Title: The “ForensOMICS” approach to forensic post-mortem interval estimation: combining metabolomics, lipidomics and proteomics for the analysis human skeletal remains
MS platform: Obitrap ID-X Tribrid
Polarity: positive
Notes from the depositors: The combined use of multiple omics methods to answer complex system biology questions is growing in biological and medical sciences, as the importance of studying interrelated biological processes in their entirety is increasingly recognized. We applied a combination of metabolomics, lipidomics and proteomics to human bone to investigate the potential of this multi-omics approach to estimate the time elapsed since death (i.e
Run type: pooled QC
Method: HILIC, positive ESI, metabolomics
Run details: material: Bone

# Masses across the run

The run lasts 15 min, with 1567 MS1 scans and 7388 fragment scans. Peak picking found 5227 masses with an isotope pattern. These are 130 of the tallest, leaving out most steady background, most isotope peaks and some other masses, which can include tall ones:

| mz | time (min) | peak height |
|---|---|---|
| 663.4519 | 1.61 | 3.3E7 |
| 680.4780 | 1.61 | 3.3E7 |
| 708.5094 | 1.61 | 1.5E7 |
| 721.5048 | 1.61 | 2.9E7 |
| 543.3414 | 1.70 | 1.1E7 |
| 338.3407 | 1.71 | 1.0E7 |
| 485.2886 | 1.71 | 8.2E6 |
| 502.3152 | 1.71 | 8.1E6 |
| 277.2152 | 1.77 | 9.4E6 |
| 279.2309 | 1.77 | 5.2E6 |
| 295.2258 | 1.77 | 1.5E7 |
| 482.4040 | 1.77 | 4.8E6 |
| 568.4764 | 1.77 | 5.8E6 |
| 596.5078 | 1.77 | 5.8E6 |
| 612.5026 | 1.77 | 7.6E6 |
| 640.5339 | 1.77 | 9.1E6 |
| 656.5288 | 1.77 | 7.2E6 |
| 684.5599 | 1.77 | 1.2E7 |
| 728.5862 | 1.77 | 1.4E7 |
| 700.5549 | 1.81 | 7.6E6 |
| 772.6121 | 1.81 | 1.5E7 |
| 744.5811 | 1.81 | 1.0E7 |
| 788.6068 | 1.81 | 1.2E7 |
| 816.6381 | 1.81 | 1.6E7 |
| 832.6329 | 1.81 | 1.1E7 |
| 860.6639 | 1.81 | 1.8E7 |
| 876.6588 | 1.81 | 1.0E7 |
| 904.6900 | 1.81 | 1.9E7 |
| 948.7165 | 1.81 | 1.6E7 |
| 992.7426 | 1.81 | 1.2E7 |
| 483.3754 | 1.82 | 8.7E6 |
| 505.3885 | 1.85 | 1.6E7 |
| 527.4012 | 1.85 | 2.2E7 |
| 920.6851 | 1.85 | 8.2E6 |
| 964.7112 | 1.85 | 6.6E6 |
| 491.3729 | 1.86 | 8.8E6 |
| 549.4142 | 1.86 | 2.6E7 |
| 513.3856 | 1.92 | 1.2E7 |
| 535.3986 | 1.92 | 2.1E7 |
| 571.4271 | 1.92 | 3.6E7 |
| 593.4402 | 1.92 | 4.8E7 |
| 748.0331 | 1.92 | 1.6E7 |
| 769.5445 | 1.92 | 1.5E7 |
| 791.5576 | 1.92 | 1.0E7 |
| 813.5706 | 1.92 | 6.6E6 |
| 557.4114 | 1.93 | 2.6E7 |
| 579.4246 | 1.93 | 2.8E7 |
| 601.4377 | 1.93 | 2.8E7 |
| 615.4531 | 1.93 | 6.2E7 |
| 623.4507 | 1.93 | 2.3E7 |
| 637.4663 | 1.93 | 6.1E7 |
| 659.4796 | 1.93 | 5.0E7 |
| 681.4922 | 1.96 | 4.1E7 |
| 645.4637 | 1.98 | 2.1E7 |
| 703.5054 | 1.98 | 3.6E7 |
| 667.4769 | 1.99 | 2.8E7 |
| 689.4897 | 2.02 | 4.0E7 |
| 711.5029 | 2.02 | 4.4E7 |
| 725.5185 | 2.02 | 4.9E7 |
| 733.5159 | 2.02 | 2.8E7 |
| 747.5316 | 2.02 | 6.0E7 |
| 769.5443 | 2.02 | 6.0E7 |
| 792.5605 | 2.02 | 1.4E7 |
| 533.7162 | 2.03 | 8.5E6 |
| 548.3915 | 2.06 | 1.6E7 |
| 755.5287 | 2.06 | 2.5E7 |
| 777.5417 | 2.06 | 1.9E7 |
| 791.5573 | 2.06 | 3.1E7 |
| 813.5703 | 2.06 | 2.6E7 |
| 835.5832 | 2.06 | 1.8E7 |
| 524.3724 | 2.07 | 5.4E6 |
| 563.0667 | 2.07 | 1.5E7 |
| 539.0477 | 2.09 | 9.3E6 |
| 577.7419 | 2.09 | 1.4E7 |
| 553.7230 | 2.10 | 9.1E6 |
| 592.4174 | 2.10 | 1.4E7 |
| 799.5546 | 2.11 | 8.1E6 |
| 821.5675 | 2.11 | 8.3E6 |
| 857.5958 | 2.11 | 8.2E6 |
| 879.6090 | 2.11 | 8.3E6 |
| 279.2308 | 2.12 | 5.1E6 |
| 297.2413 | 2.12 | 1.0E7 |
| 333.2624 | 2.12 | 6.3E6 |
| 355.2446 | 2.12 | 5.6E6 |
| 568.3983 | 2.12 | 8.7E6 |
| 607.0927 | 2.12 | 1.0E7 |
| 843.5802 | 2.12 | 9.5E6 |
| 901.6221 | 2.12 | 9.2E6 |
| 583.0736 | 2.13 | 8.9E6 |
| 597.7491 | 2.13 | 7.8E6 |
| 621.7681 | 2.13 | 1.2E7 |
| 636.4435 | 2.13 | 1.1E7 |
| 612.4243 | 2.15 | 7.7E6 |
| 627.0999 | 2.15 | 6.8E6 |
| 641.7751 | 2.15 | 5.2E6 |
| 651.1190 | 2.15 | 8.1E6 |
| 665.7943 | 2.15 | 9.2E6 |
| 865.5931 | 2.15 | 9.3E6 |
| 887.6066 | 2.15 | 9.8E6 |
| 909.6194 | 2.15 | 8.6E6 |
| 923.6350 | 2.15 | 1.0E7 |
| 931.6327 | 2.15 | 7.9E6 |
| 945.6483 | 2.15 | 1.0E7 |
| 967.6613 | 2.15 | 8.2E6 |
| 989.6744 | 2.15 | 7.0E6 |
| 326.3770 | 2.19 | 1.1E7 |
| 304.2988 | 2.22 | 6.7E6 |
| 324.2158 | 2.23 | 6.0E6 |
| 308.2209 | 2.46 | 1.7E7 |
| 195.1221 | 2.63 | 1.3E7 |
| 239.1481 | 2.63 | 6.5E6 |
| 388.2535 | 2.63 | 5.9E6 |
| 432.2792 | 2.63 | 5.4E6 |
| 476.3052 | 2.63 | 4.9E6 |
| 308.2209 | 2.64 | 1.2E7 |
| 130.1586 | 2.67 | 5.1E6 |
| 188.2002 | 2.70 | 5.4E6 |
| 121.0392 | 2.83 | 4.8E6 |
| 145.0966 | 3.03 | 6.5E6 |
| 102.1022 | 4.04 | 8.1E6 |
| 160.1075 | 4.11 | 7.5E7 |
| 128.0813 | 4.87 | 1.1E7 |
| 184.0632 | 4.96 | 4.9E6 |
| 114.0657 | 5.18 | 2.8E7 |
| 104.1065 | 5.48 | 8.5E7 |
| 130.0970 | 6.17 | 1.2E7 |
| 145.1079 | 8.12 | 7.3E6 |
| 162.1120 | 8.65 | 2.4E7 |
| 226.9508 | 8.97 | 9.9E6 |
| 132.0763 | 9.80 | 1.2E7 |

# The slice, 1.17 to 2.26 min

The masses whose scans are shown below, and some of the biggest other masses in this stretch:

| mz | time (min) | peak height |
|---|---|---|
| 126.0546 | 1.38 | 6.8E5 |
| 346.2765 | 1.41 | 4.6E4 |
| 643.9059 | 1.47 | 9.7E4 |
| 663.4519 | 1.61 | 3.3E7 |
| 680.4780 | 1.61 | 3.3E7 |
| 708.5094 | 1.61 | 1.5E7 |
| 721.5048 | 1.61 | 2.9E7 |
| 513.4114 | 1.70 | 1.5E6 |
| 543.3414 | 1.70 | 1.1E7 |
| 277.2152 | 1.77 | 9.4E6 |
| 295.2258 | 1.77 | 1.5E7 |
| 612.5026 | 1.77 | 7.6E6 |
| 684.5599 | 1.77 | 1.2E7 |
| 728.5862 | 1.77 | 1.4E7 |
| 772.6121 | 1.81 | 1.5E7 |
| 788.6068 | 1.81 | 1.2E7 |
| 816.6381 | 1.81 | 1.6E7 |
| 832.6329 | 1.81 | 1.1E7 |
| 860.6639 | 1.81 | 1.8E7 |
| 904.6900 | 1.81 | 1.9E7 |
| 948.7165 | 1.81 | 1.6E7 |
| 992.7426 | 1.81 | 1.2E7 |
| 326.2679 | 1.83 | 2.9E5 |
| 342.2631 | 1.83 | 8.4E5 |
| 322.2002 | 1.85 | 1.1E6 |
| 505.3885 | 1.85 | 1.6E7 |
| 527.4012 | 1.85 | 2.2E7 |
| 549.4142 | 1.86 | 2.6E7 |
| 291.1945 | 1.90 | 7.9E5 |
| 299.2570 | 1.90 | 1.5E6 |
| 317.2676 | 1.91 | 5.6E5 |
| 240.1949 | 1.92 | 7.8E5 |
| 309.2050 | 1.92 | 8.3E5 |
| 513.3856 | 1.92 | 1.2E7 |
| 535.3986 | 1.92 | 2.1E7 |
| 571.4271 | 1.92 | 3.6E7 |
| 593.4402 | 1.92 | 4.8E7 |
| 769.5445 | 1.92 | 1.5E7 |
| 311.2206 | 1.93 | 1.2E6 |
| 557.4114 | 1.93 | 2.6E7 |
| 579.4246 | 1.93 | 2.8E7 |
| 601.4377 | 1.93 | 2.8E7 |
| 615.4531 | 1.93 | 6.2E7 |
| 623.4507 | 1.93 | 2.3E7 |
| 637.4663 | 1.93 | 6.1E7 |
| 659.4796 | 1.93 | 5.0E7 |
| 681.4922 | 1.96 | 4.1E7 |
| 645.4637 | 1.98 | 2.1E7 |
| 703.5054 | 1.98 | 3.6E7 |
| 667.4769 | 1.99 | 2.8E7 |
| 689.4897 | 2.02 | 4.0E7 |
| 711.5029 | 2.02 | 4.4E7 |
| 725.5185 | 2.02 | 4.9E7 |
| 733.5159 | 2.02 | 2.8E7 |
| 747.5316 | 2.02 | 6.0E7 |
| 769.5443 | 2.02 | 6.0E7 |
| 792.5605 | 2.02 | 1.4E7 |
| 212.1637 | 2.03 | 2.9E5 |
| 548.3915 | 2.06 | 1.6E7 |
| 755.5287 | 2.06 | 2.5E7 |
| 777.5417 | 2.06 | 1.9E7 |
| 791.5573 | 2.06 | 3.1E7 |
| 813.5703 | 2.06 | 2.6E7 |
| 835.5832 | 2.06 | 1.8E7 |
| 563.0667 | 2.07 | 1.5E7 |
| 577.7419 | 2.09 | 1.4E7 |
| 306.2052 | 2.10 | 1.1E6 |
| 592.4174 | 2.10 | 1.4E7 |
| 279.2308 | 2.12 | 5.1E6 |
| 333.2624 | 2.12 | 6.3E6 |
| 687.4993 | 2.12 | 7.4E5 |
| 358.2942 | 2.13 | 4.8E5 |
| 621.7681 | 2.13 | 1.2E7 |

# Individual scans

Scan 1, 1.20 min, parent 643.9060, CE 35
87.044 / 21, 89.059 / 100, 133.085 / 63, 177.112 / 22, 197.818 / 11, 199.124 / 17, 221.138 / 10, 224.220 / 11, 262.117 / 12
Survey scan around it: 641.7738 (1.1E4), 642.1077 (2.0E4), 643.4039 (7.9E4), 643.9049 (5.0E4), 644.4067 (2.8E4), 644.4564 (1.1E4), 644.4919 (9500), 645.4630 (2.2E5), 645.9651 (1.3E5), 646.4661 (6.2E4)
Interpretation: Not annotated. The spectrum may be mixed.

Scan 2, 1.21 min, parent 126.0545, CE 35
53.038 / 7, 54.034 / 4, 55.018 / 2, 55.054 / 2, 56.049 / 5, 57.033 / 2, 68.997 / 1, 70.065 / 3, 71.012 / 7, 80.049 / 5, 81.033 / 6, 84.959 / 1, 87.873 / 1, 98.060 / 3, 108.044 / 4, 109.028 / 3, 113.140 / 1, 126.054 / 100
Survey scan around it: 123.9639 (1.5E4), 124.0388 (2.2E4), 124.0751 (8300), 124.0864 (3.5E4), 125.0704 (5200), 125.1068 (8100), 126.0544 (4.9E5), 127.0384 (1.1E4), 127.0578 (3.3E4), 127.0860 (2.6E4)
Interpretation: Composition C6H8NO2+; not identified further.
Annotated peaks:
  53.038 C4H5+ (loss of C2H3NO2)
  54.034 C3H4N+ (loss of C3H4O2)
  55.018 C3H3O+ (loss of C3H5NO)
  55.054 C4H7+ (loss of C2HNO2)
  56.049 C3H6N+ (loss of C3H2O2)
  57.033 C3H5O+ (loss of C3H3NO)
  68.997 C3HO2+ (loss of C3H7N)
  70.065 C4H8N+ (loss of C2O2)
  71.012 C3H3O2+ (loss of C3H5N)
  80.049 C5H6N+ (loss of CH2O2)
  81.033 C5H5O+ (loss of CH3NO)
  98.060 C5H8NO+ (loss of CO)
  108.044 C6H6NO+ (loss of H2O)
  109.028 C6H5O2+ (loss of NH3)
  126.054 C6H8NO2+ precursor

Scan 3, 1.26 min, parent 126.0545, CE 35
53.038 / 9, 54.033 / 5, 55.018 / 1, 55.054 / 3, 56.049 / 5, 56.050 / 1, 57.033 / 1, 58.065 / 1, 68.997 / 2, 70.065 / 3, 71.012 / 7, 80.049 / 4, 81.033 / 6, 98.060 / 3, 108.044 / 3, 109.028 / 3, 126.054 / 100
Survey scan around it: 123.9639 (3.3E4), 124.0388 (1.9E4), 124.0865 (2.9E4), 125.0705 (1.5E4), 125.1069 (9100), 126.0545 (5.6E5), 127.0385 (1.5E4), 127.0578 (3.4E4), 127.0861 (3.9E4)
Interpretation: Composition C6H8NO2+; not identified further.
Annotated peaks:
  53.038 C4H5+ (loss of C2H3NO2)
  54.033 C3H4N+ (loss of C3H4O2)
  55.018 C3H3O+ (loss of C3H5NO)
  55.054 C4H7+ (loss of C2HNO2)
  56.049 C3H6N+ (loss of C3H2O2)
  57.033 C3H5O+ (loss of C3H3NO)
  68.997 C3HO2+ (loss of C3H7N)
  70.065 C4H8N+ (loss of C2O2)
  71.012 C3H3O2+ (loss of C3H5N)
  80.049 C5H6N+ (loss of CH2O2)
  81.033 C5H5O+ (loss of CH3NO)
  98.060 C5H8NO+ (loss of CO)
  108.044 C6H6NO+ (loss of H2O)
  109.028 C6H5O2+ (loss of NH3)
  126.054 C6H8NO2+ precursor

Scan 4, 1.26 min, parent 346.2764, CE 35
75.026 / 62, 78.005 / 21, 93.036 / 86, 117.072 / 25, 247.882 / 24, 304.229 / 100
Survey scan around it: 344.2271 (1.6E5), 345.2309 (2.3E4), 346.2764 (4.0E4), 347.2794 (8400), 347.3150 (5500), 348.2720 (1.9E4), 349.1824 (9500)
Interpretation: Losses from the precursor: C3H6 to 304.229. Candidate ion formulas, none certain: C19H40NO2S+ 0.22.

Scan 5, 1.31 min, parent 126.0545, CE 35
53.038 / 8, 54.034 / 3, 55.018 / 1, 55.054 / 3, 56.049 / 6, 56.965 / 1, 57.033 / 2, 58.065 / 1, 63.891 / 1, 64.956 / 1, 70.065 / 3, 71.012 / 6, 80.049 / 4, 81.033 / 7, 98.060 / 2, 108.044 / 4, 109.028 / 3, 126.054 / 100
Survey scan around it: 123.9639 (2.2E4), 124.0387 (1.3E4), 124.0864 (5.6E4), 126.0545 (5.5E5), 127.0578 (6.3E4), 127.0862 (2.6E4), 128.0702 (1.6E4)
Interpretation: Composition C6H8NO2+; not identified further.
Annotated peaks:
  53.038 C4H5+ (loss of C2H3NO2)
  54.034 C3H4N+ (loss of C3H4O2)
  55.018 C3H3O+ (loss of C3H5NO)
  55.054 C4H7+ (loss of C2HNO2)
  56.049 C3H6N+ (loss of C3H2O2)
  57.033 C3H5O+ (loss of C3H3NO)
  70.065 C4H8N+ (loss of C2O2)
  71.012 C3H3O2+ (loss of C3H5N)
  80.049 C5H6N+ (loss of CH2O2)
  81.033 C5H5O+ (loss of CH3NO)
  98.060 C5H8NO+ (loss of CO)
  108.044 C6H6NO+ (loss of H2O)
  109.028 C6H5O2+ (loss of NH3)
  126.054 C6H8NO2+ precursor

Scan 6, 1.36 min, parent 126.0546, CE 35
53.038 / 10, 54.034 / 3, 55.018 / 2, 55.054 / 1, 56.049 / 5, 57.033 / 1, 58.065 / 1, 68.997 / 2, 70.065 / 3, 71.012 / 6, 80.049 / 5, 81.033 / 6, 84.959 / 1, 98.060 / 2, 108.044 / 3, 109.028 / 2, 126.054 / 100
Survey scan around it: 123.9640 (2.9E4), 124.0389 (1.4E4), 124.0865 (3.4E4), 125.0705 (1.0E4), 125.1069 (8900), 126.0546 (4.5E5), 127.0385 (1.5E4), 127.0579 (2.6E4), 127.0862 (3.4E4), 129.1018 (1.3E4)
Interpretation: Composition C6H8NO2+; not identified further.
Annotated peaks:
  53.038 C4H5+ (loss of C2H3NO2)
  54.034 C3H4N+ (loss of C3H4O2)
  55.018 C3H3O+ (loss of C3H5NO)
  55.054 C4H7+ (loss of C2HNO2)
  56.049 C3H6N+ (loss of C3H2O2)
  57.033 C3H5O+ (loss of C3H3NO)
  68.997 C3HO2+ (loss of C3H7N)
  70.065 C4H8N+ (loss of C2O2)
  71.012 C3H3O2+ (loss of C3H5N)
  80.049 C5H6N+ (loss of CH2O2)
  81.033 C5H5O+ (loss of CH3NO)
  98.060 C5H8NO+ (loss of CO)
  108.044 C6H6NO+ (loss of H2O)
  109.028 C6H5O2+ (loss of NH3)
  126.054 C6H8NO2+ precursor

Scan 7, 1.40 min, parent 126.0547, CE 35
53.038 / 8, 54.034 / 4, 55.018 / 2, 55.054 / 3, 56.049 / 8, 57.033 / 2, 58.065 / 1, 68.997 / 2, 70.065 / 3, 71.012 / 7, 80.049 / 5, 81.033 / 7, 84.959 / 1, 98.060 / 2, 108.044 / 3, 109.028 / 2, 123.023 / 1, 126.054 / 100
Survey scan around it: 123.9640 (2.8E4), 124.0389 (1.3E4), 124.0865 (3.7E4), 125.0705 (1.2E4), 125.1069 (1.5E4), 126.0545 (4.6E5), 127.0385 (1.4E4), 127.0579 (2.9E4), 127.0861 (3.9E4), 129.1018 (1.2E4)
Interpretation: Composition C6H8NO2+; not identified further.
Annotated peaks:
  53.038 C4H5+ (loss of C2H3NO2)
  54.034 C3H4N+ (loss of C3H4O2)
  55.018 C3H3O+ (loss of C3H5NO)
  55.054 C4H7+ (loss of C2HNO2)
  56.049 C3H6N+ (loss of C3H2O2)
  57.033 C3H5O+ (loss of C3H3NO)
  68.997 C3HO2+ (loss of C3H7N)
  70.065 C4H8N+ (loss of C2O2)
  71.012 C3H3O2+ (loss of C3H5N)
  80.049 C5H6N+ (loss of CH2O2)
  81.033 C5H5O+ (loss of CH3NO)
  98.060 C5H8NO+ (loss of CO)
  108.044 C6H6NO+ (loss of H2O)
  109.028 C6H5O2+ (loss of NH3)
  126.054 C6H8NO2+ precursor

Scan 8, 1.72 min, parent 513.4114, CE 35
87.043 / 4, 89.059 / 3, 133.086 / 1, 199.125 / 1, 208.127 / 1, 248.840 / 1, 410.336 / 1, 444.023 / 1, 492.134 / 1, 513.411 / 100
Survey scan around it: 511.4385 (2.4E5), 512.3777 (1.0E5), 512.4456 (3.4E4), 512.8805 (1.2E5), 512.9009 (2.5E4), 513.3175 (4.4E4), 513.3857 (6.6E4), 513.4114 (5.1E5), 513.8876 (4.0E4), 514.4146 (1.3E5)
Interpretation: No annotation.

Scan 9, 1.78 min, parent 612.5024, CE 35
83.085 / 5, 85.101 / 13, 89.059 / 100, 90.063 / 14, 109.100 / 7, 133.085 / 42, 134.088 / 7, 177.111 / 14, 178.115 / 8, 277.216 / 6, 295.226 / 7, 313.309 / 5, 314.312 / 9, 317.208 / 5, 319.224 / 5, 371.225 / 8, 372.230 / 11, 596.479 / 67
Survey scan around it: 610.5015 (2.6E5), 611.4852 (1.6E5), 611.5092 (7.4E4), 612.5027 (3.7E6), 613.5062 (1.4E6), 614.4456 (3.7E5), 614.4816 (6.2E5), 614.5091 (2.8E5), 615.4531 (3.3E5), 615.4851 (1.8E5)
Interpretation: Ion C32H70NO9+, likely [M+NH4]+ of C32H66O9; structure open.
Annotated peaks:
  83.085 C6H11+
  85.101 C6H13+
  109.100 C8H13+
  277.216 C18H29O2+
  295.226 C18H31O3+
  313.309 C20H41O2+
  319.224 C20H31O3+
  371.225 C16H35O9+
Candidates for C32H66O9 [M+NH4]+, with the chance of each:
  53% CCCCCCCCCCCCCCCCOCCOCCOCCOCCOCCOCCOCCOCCO
  47% not listed

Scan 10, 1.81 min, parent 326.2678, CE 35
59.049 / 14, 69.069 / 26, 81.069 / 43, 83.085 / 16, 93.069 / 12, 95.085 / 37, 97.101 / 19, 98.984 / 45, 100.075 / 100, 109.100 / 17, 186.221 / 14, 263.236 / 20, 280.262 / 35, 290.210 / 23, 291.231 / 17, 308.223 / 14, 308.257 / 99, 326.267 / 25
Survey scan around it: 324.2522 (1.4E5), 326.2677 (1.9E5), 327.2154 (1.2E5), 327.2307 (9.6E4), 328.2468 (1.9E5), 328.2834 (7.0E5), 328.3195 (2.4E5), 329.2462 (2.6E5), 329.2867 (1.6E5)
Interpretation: Composition C19H36NO3+; not identified further.
Annotated peaks:
  59.049 C3H7O+
  69.069 C5H9+
  81.069 C6H9+
  83.085 C6H11+
  93.069 C7H9+
  95.085 C7H11+
  97.101 C7H13+
  100.075 C5H10NO+
  109.100 C8H13+
  186.221 C12H28N+
  263.236 C18H31O+ (loss of CH5NO2)
  280.262 C18H34NO+ (loss of CH2O2)
  291.231 C19H31O2+ (loss of H2O + NH3)
  308.257 C19H34NO2+ (loss of H2O)
  326.267 C19H36NO3+ precursor

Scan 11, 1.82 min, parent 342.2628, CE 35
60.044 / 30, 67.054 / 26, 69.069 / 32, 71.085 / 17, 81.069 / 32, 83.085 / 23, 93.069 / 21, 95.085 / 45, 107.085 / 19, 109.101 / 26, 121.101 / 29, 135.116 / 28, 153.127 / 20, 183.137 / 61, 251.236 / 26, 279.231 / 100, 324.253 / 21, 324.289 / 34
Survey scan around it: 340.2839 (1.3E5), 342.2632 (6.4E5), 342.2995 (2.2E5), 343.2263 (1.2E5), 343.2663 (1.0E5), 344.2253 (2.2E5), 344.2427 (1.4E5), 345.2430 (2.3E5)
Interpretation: Composition C19H36NO4+; not identified further.
Annotated peaks:
  60.044 C2H6NO+
  67.054 C5H7+
  69.069 C5H9+
  71.085 C5H11+
  81.069 C6H9+
  83.085 C6H11+
  93.069 C7H9+
  95.085 C7H11+
  107.085 C8H11+
  109.101 C8H13+
  121.101 C9H13+
  135.116 C10H15+
  153.127 C10H17O+
  183.137 C11H19O2+
  251.236 C17H31O+ (loss of C2H5NO3)
  279.231 C18H31O2+ (loss of CH5NO2)
  324.253 C19H34NO3+ (loss of H2O)

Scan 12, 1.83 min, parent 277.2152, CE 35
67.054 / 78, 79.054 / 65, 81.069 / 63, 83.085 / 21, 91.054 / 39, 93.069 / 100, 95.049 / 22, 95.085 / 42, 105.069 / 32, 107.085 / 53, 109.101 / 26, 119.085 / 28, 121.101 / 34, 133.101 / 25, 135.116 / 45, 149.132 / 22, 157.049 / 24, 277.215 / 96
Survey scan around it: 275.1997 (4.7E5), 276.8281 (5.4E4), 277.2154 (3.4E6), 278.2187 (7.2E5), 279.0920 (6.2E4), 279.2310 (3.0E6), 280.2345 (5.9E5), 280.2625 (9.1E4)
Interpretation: Composition C18H29O2+; not identified further.
Annotated peaks:
  67.054 C5H7+
  79.054 C6H7+
  81.069 C6H9+
  83.085 C6H11+
  91.054 C7H7+
  93.069 C7H9+
  95.049 C6H7O+
  95.085 C7H11+
  105.069 C8H9+
  107.085 C8H11+
  109.101 C8H13+
  119.085 C9H11+
  121.101 C9H13+
  133.101 C10H13+
  135.116 C10H15+
  149.132 C11H17+
  277.215 C18H29O2+ precursor

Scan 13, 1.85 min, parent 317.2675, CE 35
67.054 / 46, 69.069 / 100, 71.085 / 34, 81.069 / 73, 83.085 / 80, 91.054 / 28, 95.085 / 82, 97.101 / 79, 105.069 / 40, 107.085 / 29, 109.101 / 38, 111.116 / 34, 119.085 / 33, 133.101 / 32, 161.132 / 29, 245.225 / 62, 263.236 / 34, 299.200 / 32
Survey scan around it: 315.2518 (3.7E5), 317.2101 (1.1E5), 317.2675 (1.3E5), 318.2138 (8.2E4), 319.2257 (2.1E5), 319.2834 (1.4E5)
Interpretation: Likely 9,10-Dihydroxystearic acid, CCCCCCCCC(O)C(O)CCCCCCCC(=O)O or a close isomer (C18H36O4, [M+H]+).
Annotated peaks:
  67.054 C5H7+
  69.069 C5H9+
  71.085 C5H11+
  81.069 C6H9+
  83.085 C6H11+
  91.054 C7H7+
  95.085 C7H11+
  97.101 C7H13+
  105.069 C8H9+
  107.085 C8H11+
  109.101 C8H13+
  111.116 C8H15+
  119.085 C9H11+
  133.101 C10H13+
  161.132 C12H17+
  245.225 C18H29+
  263.236 C18H31O+ (loss of 3 H2O)

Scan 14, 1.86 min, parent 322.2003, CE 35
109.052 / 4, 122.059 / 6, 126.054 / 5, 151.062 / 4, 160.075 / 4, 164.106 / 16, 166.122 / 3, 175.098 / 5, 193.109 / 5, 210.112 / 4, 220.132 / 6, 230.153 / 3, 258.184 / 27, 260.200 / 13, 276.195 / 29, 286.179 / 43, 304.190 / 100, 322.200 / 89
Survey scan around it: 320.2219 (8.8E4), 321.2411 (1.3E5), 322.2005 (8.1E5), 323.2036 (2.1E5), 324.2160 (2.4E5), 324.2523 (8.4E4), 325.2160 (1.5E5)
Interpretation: Ion C18H28NO4+, likely [M+H]+ of C18H27NO4; structure open.
Annotated peaks:
  122.059 C7H8NO+
  126.054 C6H8NO2+
  164.106 C10H14NO+
  210.112 C11H16NO3+
  220.132 C13H18NO2+
  258.184 C17H24NO+ (loss of CH2O2 + H2O)
  260.200 C17H26NO+ (loss of CH2O3)
  276.195 C17H26NO2+ (loss of CH2O2)
  286.179 C18H24NO2+ (loss of 2 H2O)
  304.190 C18H26NO3+ (loss of H2O)
  322.200 C18H28NO4+ precursor

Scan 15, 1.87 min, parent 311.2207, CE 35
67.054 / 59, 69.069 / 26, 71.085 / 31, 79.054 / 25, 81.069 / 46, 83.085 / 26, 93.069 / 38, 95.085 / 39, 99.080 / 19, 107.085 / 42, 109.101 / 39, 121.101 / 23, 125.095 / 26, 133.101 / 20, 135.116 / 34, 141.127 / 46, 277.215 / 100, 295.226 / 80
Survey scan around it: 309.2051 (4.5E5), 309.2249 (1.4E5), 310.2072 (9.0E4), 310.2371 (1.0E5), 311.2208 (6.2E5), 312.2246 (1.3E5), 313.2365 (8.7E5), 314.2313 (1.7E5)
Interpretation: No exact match. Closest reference: FA 18:3;O ([M+H]+ 295.2268), shifted by +15.9949 (+O). That gives C18H30O4 ([M+H]+). The link is tentative.
Annotated peaks:
  67.054 C5H7+
  69.069 C5H9+
  71.085 C5H11+
  79.054 C6H7+
  81.069 C6H9+
  83.085 C6H11+
  93.069 C7H9+
  95.085 C7H11+
  99.080 C6H11O+
  107.085 C8H11+
  109.101 C8H13+
  121.101 C9H13+
  125.095 C8H13O+
  133.101 C10H13+
  135.116 C10H15+

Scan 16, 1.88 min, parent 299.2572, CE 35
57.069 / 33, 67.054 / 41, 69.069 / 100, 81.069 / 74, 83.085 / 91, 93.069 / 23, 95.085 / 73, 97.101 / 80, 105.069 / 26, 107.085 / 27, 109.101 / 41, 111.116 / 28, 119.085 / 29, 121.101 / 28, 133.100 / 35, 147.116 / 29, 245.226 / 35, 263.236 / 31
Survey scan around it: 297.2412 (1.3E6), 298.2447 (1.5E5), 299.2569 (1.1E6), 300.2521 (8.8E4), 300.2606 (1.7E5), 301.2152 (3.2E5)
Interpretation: Appears at about the same time as scan 13, and together they fit one molecule, C18H36O4, as [M+H]+ there and [M+H-H2O]+ here. The ion is then C18H35O3+.
Annotated peaks:
  57.069 C4H9+
  67.054 C5H7+
  69.069 C5H9+
  81.069 C6H9+
  83.085 C6H11+
  93.069 C7H9+
  95.085 C7H11+
  97.101 C7H13+
  105.069 C8H9+
  107.085 C8H11+
  109.101 C8H13+
  111.116 C8H15+
  119.085 C9H11+
  121.101 C9H13+
  133.100 C10H13+
  147.116 C11H15+
  245.226 C18H29+ (loss of 3 H2O)
  263.236 C18H31O+ (loss of 2 H2O)

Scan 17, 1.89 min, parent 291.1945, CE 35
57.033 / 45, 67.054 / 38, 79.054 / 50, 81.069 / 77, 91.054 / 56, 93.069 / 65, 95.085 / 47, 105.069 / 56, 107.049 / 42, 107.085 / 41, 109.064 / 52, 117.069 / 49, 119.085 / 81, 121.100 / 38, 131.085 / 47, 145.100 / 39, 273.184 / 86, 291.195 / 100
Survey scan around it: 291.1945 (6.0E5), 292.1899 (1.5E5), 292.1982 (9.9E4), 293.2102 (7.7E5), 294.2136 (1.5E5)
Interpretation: Level 3: related to the [M+H]+ ion of 8-[3-oxo-2-[(E)-pent-2-enyl]cyclopenten-1-yl]octanoic acid, CCC=CCC1=C(CCCCCCCC(=O)O)CCC1=O, with -H2 (-2.0157 Da). So [M+H]+ of C18H26O3. Likely change: two fewer hydrogens (one more ring or double bond). The scaffold is a hypothesis.
Annotated peaks:
  79.054 C6H7+
  81.069 C6H9+
  91.054 C7H7+
  93.069 C7H9+
  95.085 C7H11+
  105.069 C8H9+
  107.049 C7H7O+
  107.085 C8H11+
  109.064 C7H9O+
  117.069 C9H9+
  119.085 C9H11+
  121.100 C9H13+
  131.085 C10H11+
  145.100 C11H13+
  273.184 C18H25O2+ (loss of H2O)
  291.195 C18H27O3+ precursor

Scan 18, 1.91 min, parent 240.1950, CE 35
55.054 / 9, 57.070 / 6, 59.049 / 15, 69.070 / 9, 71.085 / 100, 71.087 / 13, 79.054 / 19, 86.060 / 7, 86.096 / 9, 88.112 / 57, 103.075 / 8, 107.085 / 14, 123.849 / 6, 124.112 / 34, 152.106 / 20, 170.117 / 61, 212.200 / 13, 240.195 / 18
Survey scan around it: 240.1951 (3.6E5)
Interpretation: Composition C14H26NO2+; not identified further.
Annotated peaks:
  55.054 C4H7+
  57.070 C4H9+
  59.049 C3H7O+
  69.070 C5H9+
  71.085 C5H11+
  79.054 C6H7+
  86.060 C4H8NO+
  86.096 C5H12N+
  88.112 C5H14N+
  103.075 C5H11O2+
  107.085 C8H11+
  124.112 C8H14N+
  152.106 C9H14NO+ (loss of C5H12O)
  170.117 C9H16NO2+ (loss of C5H10)
  212.200 C13H26NO+ (loss of CO)
  240.195 C14H26NO2+ precursor
Candidates for C14H27NO3 [M+H-H2O]+, with the chance of each:
  15% 9-oxo-9-(pentylamino)nonanoic acid, CCCCCNC(=O)CCCCCCCC(=O)O
  7% CCC(C)CNC(=O)CCCCCCCC(=O)O (in silico)
  78% not listed

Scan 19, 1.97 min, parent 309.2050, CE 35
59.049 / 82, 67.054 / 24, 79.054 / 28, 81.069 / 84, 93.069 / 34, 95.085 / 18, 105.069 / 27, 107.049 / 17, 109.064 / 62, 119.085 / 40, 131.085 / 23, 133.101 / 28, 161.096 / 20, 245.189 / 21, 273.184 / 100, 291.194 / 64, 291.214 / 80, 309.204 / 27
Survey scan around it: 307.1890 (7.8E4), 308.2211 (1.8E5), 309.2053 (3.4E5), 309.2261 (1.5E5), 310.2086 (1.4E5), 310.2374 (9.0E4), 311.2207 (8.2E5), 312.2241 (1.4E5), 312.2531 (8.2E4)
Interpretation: Composition C18H29O4+; not identified further.
Annotated peaks:
  59.049 C3H7O+
  67.054 C5H7+
  79.054 C6H7+
  81.069 C6H9+
  93.069 C7H9+
  95.085 C7H11+
  105.069 C8H9+
  107.049 C7H7O+
  109.064 C7H9O+
  119.085 C9H11+
  131.085 C10H11+
  133.101 C10H13+
  161.096 C11H13O+
  245.189 C17H25O+ (loss of CH2O2 + H2O)
  273.184 C18H25O2+ (loss of 2 H2O)
  291.194 C18H27O3+ (loss of H2O)
  309.204 C18H29O4+ precursor

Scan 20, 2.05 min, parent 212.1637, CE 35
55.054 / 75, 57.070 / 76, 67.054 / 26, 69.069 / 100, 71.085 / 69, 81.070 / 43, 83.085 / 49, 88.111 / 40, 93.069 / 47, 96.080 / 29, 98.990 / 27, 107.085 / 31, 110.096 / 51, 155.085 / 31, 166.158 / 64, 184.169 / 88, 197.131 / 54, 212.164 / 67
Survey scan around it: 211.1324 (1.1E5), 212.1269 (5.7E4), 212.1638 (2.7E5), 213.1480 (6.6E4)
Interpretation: Composition C12H22NO2+; not identified further.
Annotated peaks:
  55.054 C4H7+
  57.070 C4H9+
  67.054 C5H7+
  69.069 C5H9+
  71.085 C5H11+
  81.070 C6H9+
  83.085 C6H11+
  88.111 C5H14N+
  93.069 C7H9+
  96.080 C6H10N+
  107.085 C8H11+
  110.096 C7H12N+
  166.158 C11H20N+ (loss of CH2O2)
  184.169 C11H22NO+ (loss of CO)
  212.164 C12H22NO2+ precursor

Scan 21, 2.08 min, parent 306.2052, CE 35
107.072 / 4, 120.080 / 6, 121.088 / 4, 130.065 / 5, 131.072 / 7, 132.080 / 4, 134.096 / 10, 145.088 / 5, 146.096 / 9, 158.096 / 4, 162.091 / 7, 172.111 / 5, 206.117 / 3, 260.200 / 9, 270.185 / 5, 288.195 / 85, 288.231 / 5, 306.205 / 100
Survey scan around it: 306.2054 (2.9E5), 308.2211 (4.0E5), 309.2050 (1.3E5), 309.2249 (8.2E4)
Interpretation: Composition C18H28NO3+; not identified further.
Annotated peaks:
  120.080 C8H10N+
  130.065 C9H8N+
  132.080 C9H10N+
  134.096 C9H12N+
  146.096 C10H12N+
  158.096 C11H12N+
  162.091 C10H12NO+
  172.111 C12H14N+
  206.117 C12H16NO2+
  260.200 C17H26NO+ (loss of CH2O2)
  270.185 C18H24NO+ (loss of 2 H2O)
  288.195 C18H26NO2+ (loss of H2O)
  306.205 C18H28NO3+ precursor

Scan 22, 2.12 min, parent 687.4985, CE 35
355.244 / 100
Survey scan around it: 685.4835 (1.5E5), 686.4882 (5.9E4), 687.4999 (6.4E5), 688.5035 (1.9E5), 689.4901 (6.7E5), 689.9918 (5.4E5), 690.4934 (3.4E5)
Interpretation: Ion C36H72NaO10+, likely [2M+Na]+ of C18H36O5; structure open. Another ion of the same compound would help confirm this.
Annotated peaks:
  355.244 C18H36NaO5+

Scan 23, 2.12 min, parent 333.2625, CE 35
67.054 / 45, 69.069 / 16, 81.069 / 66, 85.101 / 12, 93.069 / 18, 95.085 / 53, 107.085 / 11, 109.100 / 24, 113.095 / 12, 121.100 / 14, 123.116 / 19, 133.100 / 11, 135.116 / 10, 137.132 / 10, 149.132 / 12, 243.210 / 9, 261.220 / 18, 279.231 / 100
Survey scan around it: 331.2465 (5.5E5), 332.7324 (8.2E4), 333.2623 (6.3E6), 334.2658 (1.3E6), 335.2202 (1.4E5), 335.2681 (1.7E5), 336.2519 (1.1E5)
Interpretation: Elutes with scan 22, and the two masses fit one molecule, C18H36O5, as [2M+Na]+ there and [M+H]+ here. That would make the ion C18H37O5+.
Annotated peaks:
  67.054 C5H7+
  69.069 C5H9+
  81.069 C6H9+
  85.101 C6H13+
  93.069 C7H9+
  95.085 C7H11+
  107.085 C8H11+
  109.100 C8H13+
  113.095 C7H13O+
  121.100 C9H13+
  123.116 C9H15+
  133.100 C10H13+
  135.116 C10H15+
  137.132 C10H17+
  149.132 C11H17+
  243.210 C18H27+
  261.220 C18H29O+
  279.231 C18H31O2+ (loss of 3 H2O)

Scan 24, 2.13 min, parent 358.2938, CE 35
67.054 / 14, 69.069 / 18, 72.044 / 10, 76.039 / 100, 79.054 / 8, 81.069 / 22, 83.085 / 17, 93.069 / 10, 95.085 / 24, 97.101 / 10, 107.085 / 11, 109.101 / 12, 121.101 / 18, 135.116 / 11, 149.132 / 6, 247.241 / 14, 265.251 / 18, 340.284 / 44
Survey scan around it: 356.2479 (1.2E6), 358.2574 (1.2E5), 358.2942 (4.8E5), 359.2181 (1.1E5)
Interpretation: Composition C20H40NO4+; not identified further. Likely class: Carboxylic acids and derivatives.
Annotated peaks:
  67.054 C5H7+
  69.069 C5H9+
  72.044 C3H6NO+
  76.039 C2H6NO2+
  79.054 C6H7+
  81.069 C6H9+
  83.085 C6H11+
  93.069 C7H9+
  95.085 C7H11+
  97.101 C7H13+
  107.085 C8H11+
  109.101 C8H13+
  121.101 C9H13+
  135.116 C10H15+
  149.132 C11H17+
  247.241 C18H31+
  265.251 C18H33O+ (loss of C2H7NO3)
  340.284 C20H38NO3+ (loss of H2O)

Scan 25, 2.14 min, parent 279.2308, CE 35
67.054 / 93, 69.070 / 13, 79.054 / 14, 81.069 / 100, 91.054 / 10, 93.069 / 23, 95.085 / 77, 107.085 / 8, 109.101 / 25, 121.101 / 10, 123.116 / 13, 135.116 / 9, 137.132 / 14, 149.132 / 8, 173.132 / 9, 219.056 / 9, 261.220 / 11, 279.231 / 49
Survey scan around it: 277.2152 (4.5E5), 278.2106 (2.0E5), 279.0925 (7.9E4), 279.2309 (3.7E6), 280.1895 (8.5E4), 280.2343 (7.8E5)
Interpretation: Composition C18H31O2+; not identified further.
Annotated peaks:
  67.054 C5H7+
  69.070 C5H9+
  79.054 C6H7+
  81.069 C6H9+
  91.054 C7H7+
  93.069 C7H9+
  95.085 C7H11+
  107.085 C8H11+
  109.101 C8H13+
  121.101 C9H13+
  123.116 C9H15+
  135.116 C10H15+
  137.132 C10H17+
  149.132 C11H17+
  261.220 C18H29O+ (loss of H2O)
  279.231 C18H31O2+ precursor

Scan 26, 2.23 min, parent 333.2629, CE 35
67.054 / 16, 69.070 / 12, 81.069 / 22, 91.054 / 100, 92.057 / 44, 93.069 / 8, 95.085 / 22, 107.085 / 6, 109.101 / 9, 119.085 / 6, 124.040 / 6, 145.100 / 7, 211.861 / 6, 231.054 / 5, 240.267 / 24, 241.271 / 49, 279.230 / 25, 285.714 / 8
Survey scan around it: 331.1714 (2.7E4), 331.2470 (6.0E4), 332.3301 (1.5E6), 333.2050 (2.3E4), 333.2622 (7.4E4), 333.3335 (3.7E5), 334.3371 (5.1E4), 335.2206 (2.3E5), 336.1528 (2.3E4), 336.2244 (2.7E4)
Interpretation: Comes out with scan 22, and the two masses fit one molecule, C18H36O5, as [2M+Na]+ there and [M+H]+ here. So this ion is probably C18H37O5+.
Annotated peaks:
  67.054 C5H7+
  69.070 C5H9+
  81.069 C6H9+
  91.054 C7H7+
  93.069 C7H9+
  95.085 C7H11+
  107.085 C8H11+
  109.101 C8H13+
  119.085 C9H11+
  145.100 C11H13+
  279.230 C18H31O2+ (loss of 3 H2O)
Candidates for C18H36O5 [M+H]+, with the chance of each:
  5% CCCCCC(O)C(O)CC(O)CCCCCCCCC(=O)O (in silico)
  3% 9,10,13-trihydroxystearic acid, CCCCCC(O)CCC(O)C(O)CCCCCCCC(=O)O
  3% 9,12,13-trihydroxyoctadecanoic acid, CCCCCC(O)C(O)CCC(O)CCCCCCCC(=O)O (in silico)
  89% not listed

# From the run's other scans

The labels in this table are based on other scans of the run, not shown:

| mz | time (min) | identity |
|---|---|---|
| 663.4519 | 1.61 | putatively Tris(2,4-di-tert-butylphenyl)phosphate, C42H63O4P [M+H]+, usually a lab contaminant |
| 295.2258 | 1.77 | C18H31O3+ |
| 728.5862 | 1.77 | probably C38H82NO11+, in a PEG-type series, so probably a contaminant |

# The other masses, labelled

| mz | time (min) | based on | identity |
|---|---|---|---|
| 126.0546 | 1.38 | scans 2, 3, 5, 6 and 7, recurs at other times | C6H8NO2+ (perhaps background, or a peak's tail) |
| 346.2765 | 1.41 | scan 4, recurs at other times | unknown (perhaps background, or a peak's tail) |
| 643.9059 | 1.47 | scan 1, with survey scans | probably an isotope peak of 643.4039 |
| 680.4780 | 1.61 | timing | probably [M+NH4]+ of the molecule that gives 663.4519 (putatively Tris(2,4-di-tert-butylphenyl)phosphate), usually a lab contaminant |
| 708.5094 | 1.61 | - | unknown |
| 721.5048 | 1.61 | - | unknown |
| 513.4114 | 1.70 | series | probably a PEG-type polymer or detergent, one of a series 44.026 Da apart in neutral mass |
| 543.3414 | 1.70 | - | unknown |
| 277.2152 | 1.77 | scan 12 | C18H29O2+ |
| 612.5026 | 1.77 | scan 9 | probably C32H66O9 [M+NH4]+, in a PEG-type series, so probably a contaminant |
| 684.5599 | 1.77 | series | probably a PEG-type polymer or detergent, one of a series 44.026 Da apart in neutral mass |
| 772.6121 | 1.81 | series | probably a PEG-type polymer or detergent, one of a series 44.026 Da apart in neutral mass |
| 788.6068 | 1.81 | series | probably a PEG-type polymer or detergent, one of a series 44.026 Da apart in neutral mass |
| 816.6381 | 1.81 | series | probably a PEG-type polymer or detergent, one of a series 44.026 Da apart in neutral mass |
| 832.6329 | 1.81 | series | probably a PEG-type polymer or detergent, one of a series 44.026 Da apart in neutral mass |
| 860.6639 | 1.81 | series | probably a PEG-type polymer or detergent, one of a series 44.026 Da apart in neutral mass |
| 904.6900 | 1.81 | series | probably a PEG-type polymer or detergent, one of a series 44.026 Da apart in neutral mass |
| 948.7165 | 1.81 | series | probably a PEG-type polymer or detergent, one of a series 44.026 Da apart in neutral mass |
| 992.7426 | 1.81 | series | probably a PEG-type polymer or detergent, one of a series 44.026 Da apart in neutral mass |
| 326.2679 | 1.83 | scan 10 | C19H36NO3+ |
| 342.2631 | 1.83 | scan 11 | C19H36NO4+ |
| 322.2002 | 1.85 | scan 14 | probably C18H27NO4 [M+H]+ |
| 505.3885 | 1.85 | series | probably a PEG-type polymer or detergent, one of a series 44.026 Da apart in neutral mass |
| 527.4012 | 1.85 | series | probably a PEG-type polymer or detergent, one of a series 44.026 Da apart in neutral mass |
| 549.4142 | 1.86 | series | probably a PEG-type polymer or detergent, one of a series 44.026 Da apart in neutral mass |
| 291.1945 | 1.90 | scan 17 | probably C18H26O3 [M+H]+, in a PEG-type series, so probably a contaminant |
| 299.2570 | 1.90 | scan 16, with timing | probably [M+H-H2O]+ of the molecule that gives 317.2676 (likely 9,10-Dihydroxystearic acid or an isomer) |
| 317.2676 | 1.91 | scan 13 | likely 9,10-Dihydroxystearic acid or an isomer, C18H36O4 [M+H]+ |
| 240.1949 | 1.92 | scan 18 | C14H26NO2+ |
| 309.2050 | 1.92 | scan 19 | C18H29O4+ |
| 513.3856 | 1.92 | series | probably a PEG-type polymer or detergent, one of a series 44.026 Da apart in neutral mass |
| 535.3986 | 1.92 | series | probably a PEG-type polymer or detergent, one of a series 44.026 Da apart in neutral mass |
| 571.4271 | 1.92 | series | probably a PEG-type polymer or detergent, one of a series 44.026 Da apart in neutral mass |
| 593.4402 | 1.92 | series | probably a PEG-type polymer or detergent, one of a series 44.026 Da apart in neutral mass |
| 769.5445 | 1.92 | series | probably a PEG-type polymer or detergent, one of a series 44.026 Da apart in neutral mass |
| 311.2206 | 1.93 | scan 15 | probably C18H30O4 [M+H]+ |
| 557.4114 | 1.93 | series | probably a PEG-type polymer or detergent, one of a series 44.026 Da apart in neutral mass |
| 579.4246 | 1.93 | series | probably a PEG-type polymer or detergent, one of a series 44.026 Da apart in neutral mass |
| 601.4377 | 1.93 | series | probably a PEG-type polymer or detergent, one of a series 44.026 Da apart in neutral mass |
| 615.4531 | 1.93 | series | probably a PEG-type polymer or detergent, one of a series 44.026 Da apart in neutral mass |
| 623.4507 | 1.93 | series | probably a PEG-type polymer or detergent, one of a series 44.026 Da apart in neutral mass |
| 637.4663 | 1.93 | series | probably a PEG-type polymer or detergent, one of a series 44.026 Da apart in neutral mass |
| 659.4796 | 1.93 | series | probably a PEG-type polymer or detergent, one of a series 44.026 Da apart in neutral mass |
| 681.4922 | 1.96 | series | probably a PEG-type polymer or detergent, one of a series 44.026 Da apart in neutral mass |
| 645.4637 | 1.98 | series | probably a PEG-type polymer or detergent, one of a series 44.026 Da apart in neutral mass |
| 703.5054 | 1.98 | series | probably a PEG-type polymer or detergent, one of a series 44.026 Da apart in neutral mass |
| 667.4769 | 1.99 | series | probably a PEG-type polymer or detergent, one of a series 44.026 Da apart in neutral mass |
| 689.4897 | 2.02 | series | probably a PEG-type polymer or detergent, one of a series 44.026 Da apart in neutral mass |
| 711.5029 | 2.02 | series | probably a PEG-type polymer or detergent, one of a series 44.026 Da apart in neutral mass |
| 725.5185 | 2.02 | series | probably a PEG-type polymer or detergent, one of a series 44.026 Da apart in neutral mass |
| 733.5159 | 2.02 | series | probably a PEG-type polymer or detergent, one of a series 44.026 Da apart in neutral mass |
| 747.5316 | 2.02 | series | probably a PEG-type polymer or detergent, one of a series 44.026 Da apart in neutral mass |
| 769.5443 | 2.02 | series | probably a PEG-type polymer or detergent, one of a series 44.026 Da apart in neutral mass |
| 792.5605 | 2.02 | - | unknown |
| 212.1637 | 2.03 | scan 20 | C12H22NO2+ |
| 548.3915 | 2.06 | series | probably a PEG-type polymer or detergent, one of a series 44.026 Da apart in neutral mass |
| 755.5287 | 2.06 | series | probably a PEG-type polymer or detergent, one of a series 44.026 Da apart in neutral mass |
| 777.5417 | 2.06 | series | probably a PEG-type polymer or detergent, one of a series 44.026 Da apart in neutral mass |
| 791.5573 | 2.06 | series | probably a PEG-type polymer or detergent, one of a series 44.026 Da apart in neutral mass |
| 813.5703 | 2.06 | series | probably a PEG-type polymer or detergent, one of a series 44.026 Da apart in neutral mass |
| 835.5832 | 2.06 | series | probably a PEG-type polymer or detergent, one of a series 44.026 Da apart in neutral mass |
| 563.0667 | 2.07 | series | probably a PEG-type polymer or detergent, one of a series 44.026 Da apart in neutral mass |
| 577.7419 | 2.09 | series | probably a PEG-type polymer or detergent, one of a series 44.026 Da apart in neutral mass |
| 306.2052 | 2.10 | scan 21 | C18H28NO3+ |
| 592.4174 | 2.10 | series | probably a PEG-type polymer or detergent, one of a series 44.026 Da apart in neutral mass |
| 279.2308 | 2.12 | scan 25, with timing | C18H31O2+, probably an in-source fragment of the molecule that gives 333.2624 (C18H36O5) |
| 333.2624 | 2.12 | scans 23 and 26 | probably C18H36O5 [M+H]+ (the spectrum may be mixed) |
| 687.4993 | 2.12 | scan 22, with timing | probably [2M+Na]+ of the molecule that gives 333.2624 (C18H36O5) |
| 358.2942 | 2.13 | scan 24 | C20H40NO4+ |
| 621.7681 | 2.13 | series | probably a PEG-type polymer or detergent, one of a series 44.026 Da apart in neutral mass |

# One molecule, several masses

- At 1.61 min, 2 masses probably come from one molecule, putatively Tris(2,4-di-tert-butylphenyl)phosphate (C42H63O4P), usually a lab contaminant: 663.4519 [M+H]+ and 680.4780 [M+NH4]+.
- At 1.91 min, 2 masses probably come from one molecule, likely 9,10-Dihydroxystearic acid or an isomer (C18H36O4): 317.2676 [M+H]+ and 299.2570 [M+H-H2O]+.
- At 2.12 min, 3 masses probably come from one molecule, C18H36O5: 333.2624 [M+H]+, 687.4993 [2M+Na]+ and 279.2308 fragment.